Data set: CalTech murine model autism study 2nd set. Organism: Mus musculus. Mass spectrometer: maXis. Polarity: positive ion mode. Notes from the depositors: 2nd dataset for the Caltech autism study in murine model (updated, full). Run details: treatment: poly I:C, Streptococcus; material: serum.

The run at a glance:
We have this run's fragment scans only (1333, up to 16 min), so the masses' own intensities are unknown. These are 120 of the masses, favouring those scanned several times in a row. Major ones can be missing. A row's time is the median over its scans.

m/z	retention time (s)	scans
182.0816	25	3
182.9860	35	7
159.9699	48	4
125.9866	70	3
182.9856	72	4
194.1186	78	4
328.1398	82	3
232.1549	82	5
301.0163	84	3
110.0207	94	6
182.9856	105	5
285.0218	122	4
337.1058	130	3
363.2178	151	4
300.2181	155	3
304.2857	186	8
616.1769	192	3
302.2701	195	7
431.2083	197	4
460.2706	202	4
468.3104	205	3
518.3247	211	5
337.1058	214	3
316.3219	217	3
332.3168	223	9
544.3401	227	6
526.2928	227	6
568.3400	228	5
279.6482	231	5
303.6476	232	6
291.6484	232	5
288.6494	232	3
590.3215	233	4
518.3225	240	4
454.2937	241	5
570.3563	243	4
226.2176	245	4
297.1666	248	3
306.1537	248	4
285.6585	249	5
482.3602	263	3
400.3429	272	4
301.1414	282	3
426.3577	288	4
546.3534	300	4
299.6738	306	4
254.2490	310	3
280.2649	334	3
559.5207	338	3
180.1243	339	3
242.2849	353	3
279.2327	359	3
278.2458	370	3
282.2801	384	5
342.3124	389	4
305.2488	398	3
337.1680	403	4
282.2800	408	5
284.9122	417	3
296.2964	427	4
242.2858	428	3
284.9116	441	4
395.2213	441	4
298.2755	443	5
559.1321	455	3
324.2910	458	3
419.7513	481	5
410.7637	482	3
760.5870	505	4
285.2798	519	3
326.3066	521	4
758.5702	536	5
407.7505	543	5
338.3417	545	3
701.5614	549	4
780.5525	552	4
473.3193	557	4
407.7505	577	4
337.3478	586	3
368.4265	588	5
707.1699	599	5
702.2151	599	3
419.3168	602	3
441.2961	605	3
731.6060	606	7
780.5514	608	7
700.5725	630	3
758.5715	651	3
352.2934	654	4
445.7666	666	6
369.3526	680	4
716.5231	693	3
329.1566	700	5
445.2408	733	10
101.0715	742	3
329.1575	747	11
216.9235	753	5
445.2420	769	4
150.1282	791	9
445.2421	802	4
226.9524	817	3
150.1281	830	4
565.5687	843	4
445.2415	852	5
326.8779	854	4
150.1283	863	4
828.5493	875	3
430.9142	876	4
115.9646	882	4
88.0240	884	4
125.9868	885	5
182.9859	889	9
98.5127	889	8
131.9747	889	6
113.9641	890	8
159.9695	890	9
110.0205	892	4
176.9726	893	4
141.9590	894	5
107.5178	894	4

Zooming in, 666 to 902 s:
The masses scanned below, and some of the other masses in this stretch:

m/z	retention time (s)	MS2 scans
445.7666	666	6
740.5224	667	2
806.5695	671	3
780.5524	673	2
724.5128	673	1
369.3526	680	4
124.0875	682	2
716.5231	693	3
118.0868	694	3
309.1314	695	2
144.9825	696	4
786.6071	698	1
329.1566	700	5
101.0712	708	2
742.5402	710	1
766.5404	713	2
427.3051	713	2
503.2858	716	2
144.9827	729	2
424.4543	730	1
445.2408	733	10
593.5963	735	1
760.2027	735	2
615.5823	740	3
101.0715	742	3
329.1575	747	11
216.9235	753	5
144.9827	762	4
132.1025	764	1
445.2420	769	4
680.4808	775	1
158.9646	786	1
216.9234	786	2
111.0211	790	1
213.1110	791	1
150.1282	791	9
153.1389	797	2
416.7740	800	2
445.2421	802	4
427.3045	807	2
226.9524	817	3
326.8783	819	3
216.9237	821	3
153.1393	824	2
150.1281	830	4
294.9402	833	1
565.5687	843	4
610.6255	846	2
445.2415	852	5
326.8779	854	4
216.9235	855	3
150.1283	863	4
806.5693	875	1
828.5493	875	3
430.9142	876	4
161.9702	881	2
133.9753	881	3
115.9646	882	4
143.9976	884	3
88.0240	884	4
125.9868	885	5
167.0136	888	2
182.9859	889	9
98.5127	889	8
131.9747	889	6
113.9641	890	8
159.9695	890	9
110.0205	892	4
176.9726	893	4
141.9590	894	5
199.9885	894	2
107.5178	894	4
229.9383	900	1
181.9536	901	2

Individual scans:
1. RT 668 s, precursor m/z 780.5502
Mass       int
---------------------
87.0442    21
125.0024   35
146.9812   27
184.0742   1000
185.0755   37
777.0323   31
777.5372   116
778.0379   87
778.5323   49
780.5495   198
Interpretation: C44H79NO8P+; most likely C44H78NO8P as [M+H]+. No structure assigned. Estimated probability 0.81. Class: Glycerophospholipids.
Assigned peaks: 780.5495 = C44H79NO8P+ (precursor); 184.0742 = C5H15NO4P+

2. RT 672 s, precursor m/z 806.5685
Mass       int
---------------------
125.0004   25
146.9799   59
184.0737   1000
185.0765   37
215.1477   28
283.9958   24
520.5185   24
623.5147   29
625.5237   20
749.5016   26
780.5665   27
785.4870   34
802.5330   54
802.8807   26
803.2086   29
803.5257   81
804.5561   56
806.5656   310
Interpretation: C46H81NO8P+; most likely C46H80NO8P as [M+H]+. No structure assigned. Estimated probability 0.83. Class: Glycerophospholipids.
Assigned peaks: 806.5656 = C46H81NO8P+ (precursor); 184.0737 = C5H15NO4P+

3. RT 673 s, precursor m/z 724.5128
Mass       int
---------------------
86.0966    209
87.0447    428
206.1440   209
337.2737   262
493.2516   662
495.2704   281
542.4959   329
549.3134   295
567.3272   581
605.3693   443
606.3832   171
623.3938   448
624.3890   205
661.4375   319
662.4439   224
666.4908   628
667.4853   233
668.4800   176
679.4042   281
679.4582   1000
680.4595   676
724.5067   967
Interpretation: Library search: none. No formula scored well. Mass differences fit C2H7N to 679.4582.

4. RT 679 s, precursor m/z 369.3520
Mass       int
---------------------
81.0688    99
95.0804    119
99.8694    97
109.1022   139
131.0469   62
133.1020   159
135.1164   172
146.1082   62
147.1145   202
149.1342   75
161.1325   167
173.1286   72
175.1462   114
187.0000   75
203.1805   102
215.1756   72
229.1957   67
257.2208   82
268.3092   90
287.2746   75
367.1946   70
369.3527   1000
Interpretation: Composition C27H45+; not identified further.

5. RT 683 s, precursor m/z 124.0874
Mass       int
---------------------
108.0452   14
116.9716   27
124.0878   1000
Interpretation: Best ion formula, uncertain: C6H10N3+. A better scan would help confirm this.

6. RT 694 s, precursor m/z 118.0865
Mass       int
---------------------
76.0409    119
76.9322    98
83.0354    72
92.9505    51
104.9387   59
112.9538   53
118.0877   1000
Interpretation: Best ion formula, uncertain: C5H12NO2+. A better scan would help confirm this.

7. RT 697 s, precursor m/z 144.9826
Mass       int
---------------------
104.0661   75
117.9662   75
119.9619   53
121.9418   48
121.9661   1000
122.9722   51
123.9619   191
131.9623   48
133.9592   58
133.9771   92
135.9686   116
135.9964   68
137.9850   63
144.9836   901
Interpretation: Reads as inorganic or metal-containing ion. Estimated probability 0.80.

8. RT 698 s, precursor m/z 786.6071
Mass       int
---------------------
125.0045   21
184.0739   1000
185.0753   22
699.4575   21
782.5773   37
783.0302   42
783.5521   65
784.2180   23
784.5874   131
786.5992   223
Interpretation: Composition C44H85NO8P+; not identified further. Estimated probability 0.91. Class: Glycerophospholipids. A better scan would help confirm this.
Assigned peaks: 786.5992 = C44H85NO8P+ (precursor); 184.0739 = C5H15NO4P+

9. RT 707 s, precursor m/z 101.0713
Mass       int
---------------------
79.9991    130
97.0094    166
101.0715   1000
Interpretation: Best ion formula, uncertain: C4H9N2O+. A better scan would help confirm this.

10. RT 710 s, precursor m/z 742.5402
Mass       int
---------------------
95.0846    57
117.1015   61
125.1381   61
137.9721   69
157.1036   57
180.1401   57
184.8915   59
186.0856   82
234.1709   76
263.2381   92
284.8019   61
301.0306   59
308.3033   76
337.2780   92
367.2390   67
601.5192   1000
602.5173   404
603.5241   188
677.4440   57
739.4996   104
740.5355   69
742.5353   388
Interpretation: Best ion formula, uncertain: C41H77NO8P+. Estimated probability 0.86. Class: Glycerophospholipids.
Assigned peaks: 742.5353 = C41H77NO8P+ (precursor); 602.5173 = C38H68NO4+; 601.5192 = C39H69O4+; 367.2390 = C21H36O3P+; 263.2381 = C18H31O+; 234.1709 = C11H24NO4+; 95.0846 = C7H11+

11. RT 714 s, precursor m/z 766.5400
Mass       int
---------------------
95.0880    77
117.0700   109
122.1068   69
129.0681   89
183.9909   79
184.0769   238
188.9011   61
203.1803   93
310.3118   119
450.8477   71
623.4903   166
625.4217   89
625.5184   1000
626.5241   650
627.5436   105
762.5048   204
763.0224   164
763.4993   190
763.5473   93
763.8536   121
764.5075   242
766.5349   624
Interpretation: Composition C43H77NO8P+; not identified further.

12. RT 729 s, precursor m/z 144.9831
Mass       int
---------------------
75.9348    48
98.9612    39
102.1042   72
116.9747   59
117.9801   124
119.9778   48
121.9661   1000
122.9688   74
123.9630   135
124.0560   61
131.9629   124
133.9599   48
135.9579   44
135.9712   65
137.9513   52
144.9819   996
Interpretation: Reads as inorganic or metal-containing ion. Estimated probability 0.80.

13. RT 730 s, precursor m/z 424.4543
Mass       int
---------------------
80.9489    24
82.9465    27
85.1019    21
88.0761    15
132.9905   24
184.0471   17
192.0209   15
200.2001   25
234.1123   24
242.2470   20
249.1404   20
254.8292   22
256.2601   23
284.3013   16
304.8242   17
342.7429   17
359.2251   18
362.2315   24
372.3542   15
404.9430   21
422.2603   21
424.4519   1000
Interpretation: Best ion formula, uncertain: C28H58NO+. A better scan would help confirm this.

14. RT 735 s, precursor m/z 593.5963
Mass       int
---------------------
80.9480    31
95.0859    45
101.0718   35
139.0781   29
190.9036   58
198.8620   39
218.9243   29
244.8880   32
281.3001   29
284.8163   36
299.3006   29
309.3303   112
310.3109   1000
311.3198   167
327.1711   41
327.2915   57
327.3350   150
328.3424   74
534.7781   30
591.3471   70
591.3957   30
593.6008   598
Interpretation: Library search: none. Tentative formulas, best first: C38H77N2O2+ 0.38.

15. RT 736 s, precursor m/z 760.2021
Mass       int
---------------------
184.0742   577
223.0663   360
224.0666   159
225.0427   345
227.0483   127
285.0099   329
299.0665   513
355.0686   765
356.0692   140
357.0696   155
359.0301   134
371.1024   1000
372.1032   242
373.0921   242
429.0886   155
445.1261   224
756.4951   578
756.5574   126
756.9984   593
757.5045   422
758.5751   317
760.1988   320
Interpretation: Reads as siloxane background ion. Estimated probability 0.95.

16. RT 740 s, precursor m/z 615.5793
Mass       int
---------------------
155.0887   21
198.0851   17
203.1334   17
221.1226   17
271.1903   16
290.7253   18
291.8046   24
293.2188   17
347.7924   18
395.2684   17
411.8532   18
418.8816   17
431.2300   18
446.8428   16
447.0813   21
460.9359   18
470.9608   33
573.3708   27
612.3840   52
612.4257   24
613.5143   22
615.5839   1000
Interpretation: Composition C38H76N2NaO2+; not identified further. This ion alone may not settle the call.

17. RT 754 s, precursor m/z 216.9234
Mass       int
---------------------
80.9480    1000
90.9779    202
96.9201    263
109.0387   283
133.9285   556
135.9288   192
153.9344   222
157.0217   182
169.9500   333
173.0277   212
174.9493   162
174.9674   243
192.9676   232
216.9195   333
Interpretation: Reads as inorganic or metal-containing ion. A better scan would help confirm this. Estimated probability 0.75.

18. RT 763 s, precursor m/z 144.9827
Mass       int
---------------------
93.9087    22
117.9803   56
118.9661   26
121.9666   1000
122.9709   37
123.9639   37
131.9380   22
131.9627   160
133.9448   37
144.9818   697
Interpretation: Reads as inorganic or metal-containing ion. Estimated probability 0.80.

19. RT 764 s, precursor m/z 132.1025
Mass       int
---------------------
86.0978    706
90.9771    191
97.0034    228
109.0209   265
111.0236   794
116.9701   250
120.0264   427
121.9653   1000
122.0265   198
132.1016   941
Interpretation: Composition C6H14NO2+; not identified further. A better scan would help confirm this. Some main peaks are unassigned, so the spectrum may be mixed.

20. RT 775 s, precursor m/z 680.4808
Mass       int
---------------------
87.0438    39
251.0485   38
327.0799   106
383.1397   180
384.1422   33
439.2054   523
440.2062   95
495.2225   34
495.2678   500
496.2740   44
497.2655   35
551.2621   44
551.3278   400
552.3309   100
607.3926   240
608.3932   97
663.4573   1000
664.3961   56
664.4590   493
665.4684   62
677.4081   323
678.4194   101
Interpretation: Likely Tris(2,4-di-tert-butylphenyl)phosphate, CC(C)(C)c1ccc(OP(=O)(Oc2ccc(C(C)(C)C)cc2C(C)(C)C)Oc2ccc(C(C)(C)C)cc2C(C)(C)C)c(C(C)(C)C)c1 or a close isomer (C42H63O4P, [M+NH4]+). Estimated probability 0.82. Class: Organic phosphoric acids and derivatives.
Assigned peaks: 663.4573 = C42H64O4P+; 607.3926 = C38H56O4P+; 551.3278 = C34H48O4P+; 495.2678 = C30H40O4P+; 439.2054 = C26H32O4P+; 383.1397 = C22H24O4P+
Ranked candidates for C42H63O4P [M+NH4]+: 0.38 Tris(2,4-di-tert-butylphenyl)phosphate, CC(C)(C)c1ccc(OP(=O)(Oc2ccc(C(C)(C)C)cc2C(C)(C)C)Oc2ccc(C(C)(C)C)cc2C(C)(C)C)c(C(C)(C)C)c1; 0.62 not listed

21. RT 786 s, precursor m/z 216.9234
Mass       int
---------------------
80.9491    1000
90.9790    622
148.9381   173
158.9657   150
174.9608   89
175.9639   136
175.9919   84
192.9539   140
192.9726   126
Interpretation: Reads as salt cluster ion (C2H2O4ClNa4+). Estimated probability 0.97.

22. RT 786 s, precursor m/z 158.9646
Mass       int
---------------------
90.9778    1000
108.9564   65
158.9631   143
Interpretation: Reads as salt cluster ion. A better scan would help confirm this. Estimated probability 0.73.

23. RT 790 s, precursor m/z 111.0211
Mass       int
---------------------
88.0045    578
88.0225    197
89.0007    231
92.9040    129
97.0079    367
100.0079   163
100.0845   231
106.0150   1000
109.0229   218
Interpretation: Best ion formula, uncertain: C2H8O3P+. A better scan would help confirm this. Some main peaks are unassigned, so the spectrum may be mixed.

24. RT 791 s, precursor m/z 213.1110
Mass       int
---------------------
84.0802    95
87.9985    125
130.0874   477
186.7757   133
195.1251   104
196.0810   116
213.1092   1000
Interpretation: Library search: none. No formula scored well.

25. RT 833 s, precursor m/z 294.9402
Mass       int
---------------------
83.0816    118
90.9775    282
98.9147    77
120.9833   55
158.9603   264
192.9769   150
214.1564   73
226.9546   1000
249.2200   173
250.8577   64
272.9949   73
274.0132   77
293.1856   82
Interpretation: Reads as salt cluster ion. Estimated probability 0.80.

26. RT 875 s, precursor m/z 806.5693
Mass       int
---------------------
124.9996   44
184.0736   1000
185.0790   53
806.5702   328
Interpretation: [M+H]+ of PC 38:6, C46H80NO8P. Estimated probability 0.95.
Assigned peaks: 806.5702 = C46H81NO8P+ (precursor); 184.0736 = C5H15NO4P+; 124.9996 = C2H6O4P+

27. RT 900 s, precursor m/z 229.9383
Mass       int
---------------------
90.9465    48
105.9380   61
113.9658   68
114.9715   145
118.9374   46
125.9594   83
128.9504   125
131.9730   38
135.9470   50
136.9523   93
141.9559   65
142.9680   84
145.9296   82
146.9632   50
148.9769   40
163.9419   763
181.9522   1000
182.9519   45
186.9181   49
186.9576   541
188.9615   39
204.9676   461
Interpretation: Reads as inorganic or metal-containing ion. Estimated probability 0.80.

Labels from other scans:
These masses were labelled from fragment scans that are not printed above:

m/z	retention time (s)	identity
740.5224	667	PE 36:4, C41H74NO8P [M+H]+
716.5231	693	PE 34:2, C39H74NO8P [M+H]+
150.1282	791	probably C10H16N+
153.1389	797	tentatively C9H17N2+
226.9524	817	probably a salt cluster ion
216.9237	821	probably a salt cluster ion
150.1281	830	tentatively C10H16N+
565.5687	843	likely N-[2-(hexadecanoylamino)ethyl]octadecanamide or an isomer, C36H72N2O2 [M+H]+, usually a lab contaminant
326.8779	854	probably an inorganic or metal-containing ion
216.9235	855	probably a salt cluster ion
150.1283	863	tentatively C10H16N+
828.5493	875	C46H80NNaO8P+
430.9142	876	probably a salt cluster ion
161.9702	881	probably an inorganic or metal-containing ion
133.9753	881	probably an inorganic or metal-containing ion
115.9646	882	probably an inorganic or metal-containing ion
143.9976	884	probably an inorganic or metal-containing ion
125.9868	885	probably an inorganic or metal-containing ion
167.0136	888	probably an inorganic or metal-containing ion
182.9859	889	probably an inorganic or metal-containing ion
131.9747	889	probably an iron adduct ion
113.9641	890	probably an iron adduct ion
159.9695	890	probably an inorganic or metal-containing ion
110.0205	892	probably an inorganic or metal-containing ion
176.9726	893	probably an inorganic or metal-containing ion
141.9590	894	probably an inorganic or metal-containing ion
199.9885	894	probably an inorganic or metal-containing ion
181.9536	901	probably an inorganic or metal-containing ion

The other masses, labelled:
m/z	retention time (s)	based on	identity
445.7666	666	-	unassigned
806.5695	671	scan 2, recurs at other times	probably C46H80NO8P [M+H]+ (perhaps background, or a peak's tail)
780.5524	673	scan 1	probably C44H78NO8P [M+H]+
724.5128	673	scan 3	unassigned
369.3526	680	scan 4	probably C27H45+
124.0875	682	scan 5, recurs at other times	tentatively C6H10N3+ (perhaps background, or a peak's tail)
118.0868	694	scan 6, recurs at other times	tentatively C5H12NO2+ (perhaps background, or a peak's tail)
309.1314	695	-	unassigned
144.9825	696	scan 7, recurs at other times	probably an inorganic or metal-containing ion (perhaps background, or a peak's tail)
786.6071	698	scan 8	probably C44H85NO8P+
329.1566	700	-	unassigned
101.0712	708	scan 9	tentatively C4H9N2O+
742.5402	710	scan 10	tentatively C41H77NO8P+
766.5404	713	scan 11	probably C43H77NO8P+
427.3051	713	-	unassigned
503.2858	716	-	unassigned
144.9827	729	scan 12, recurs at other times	probably an inorganic or metal-containing ion (perhaps background, or a peak's tail)
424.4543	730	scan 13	tentatively C28H58NO+
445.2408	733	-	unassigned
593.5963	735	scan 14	unassigned
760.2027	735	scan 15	probably a siloxane background ion
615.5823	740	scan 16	probably C38H76N2NaO2+
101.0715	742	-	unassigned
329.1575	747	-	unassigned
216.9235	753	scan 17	probably an inorganic or metal-containing ion
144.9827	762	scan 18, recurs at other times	probably an inorganic or metal-containing ion (perhaps background, or a peak's tail)
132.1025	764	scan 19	probably C6H14NO2+ (the spectrum may be mixed)
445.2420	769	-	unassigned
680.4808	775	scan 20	likely Tris(2,4-di-tert-butylphenyl)phosphate or an isomer, C42H63O4P [M+NH4]+, usually a lab contaminant
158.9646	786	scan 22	probably a salt cluster ion
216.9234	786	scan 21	probably a salt cluster ion
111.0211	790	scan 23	tentatively C2H8O3P+ (the spectrum may be mixed)
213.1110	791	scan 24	unassigned
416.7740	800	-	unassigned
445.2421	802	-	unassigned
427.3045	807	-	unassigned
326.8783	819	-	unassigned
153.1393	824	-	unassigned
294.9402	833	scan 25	probably a salt cluster ion
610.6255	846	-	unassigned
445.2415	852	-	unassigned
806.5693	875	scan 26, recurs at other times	PC 38:6, C46H80NO8P [M+H]+ (perhaps background, or a peak's tail)
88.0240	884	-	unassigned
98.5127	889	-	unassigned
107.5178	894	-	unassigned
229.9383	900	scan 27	probably an inorganic or metal-containing ion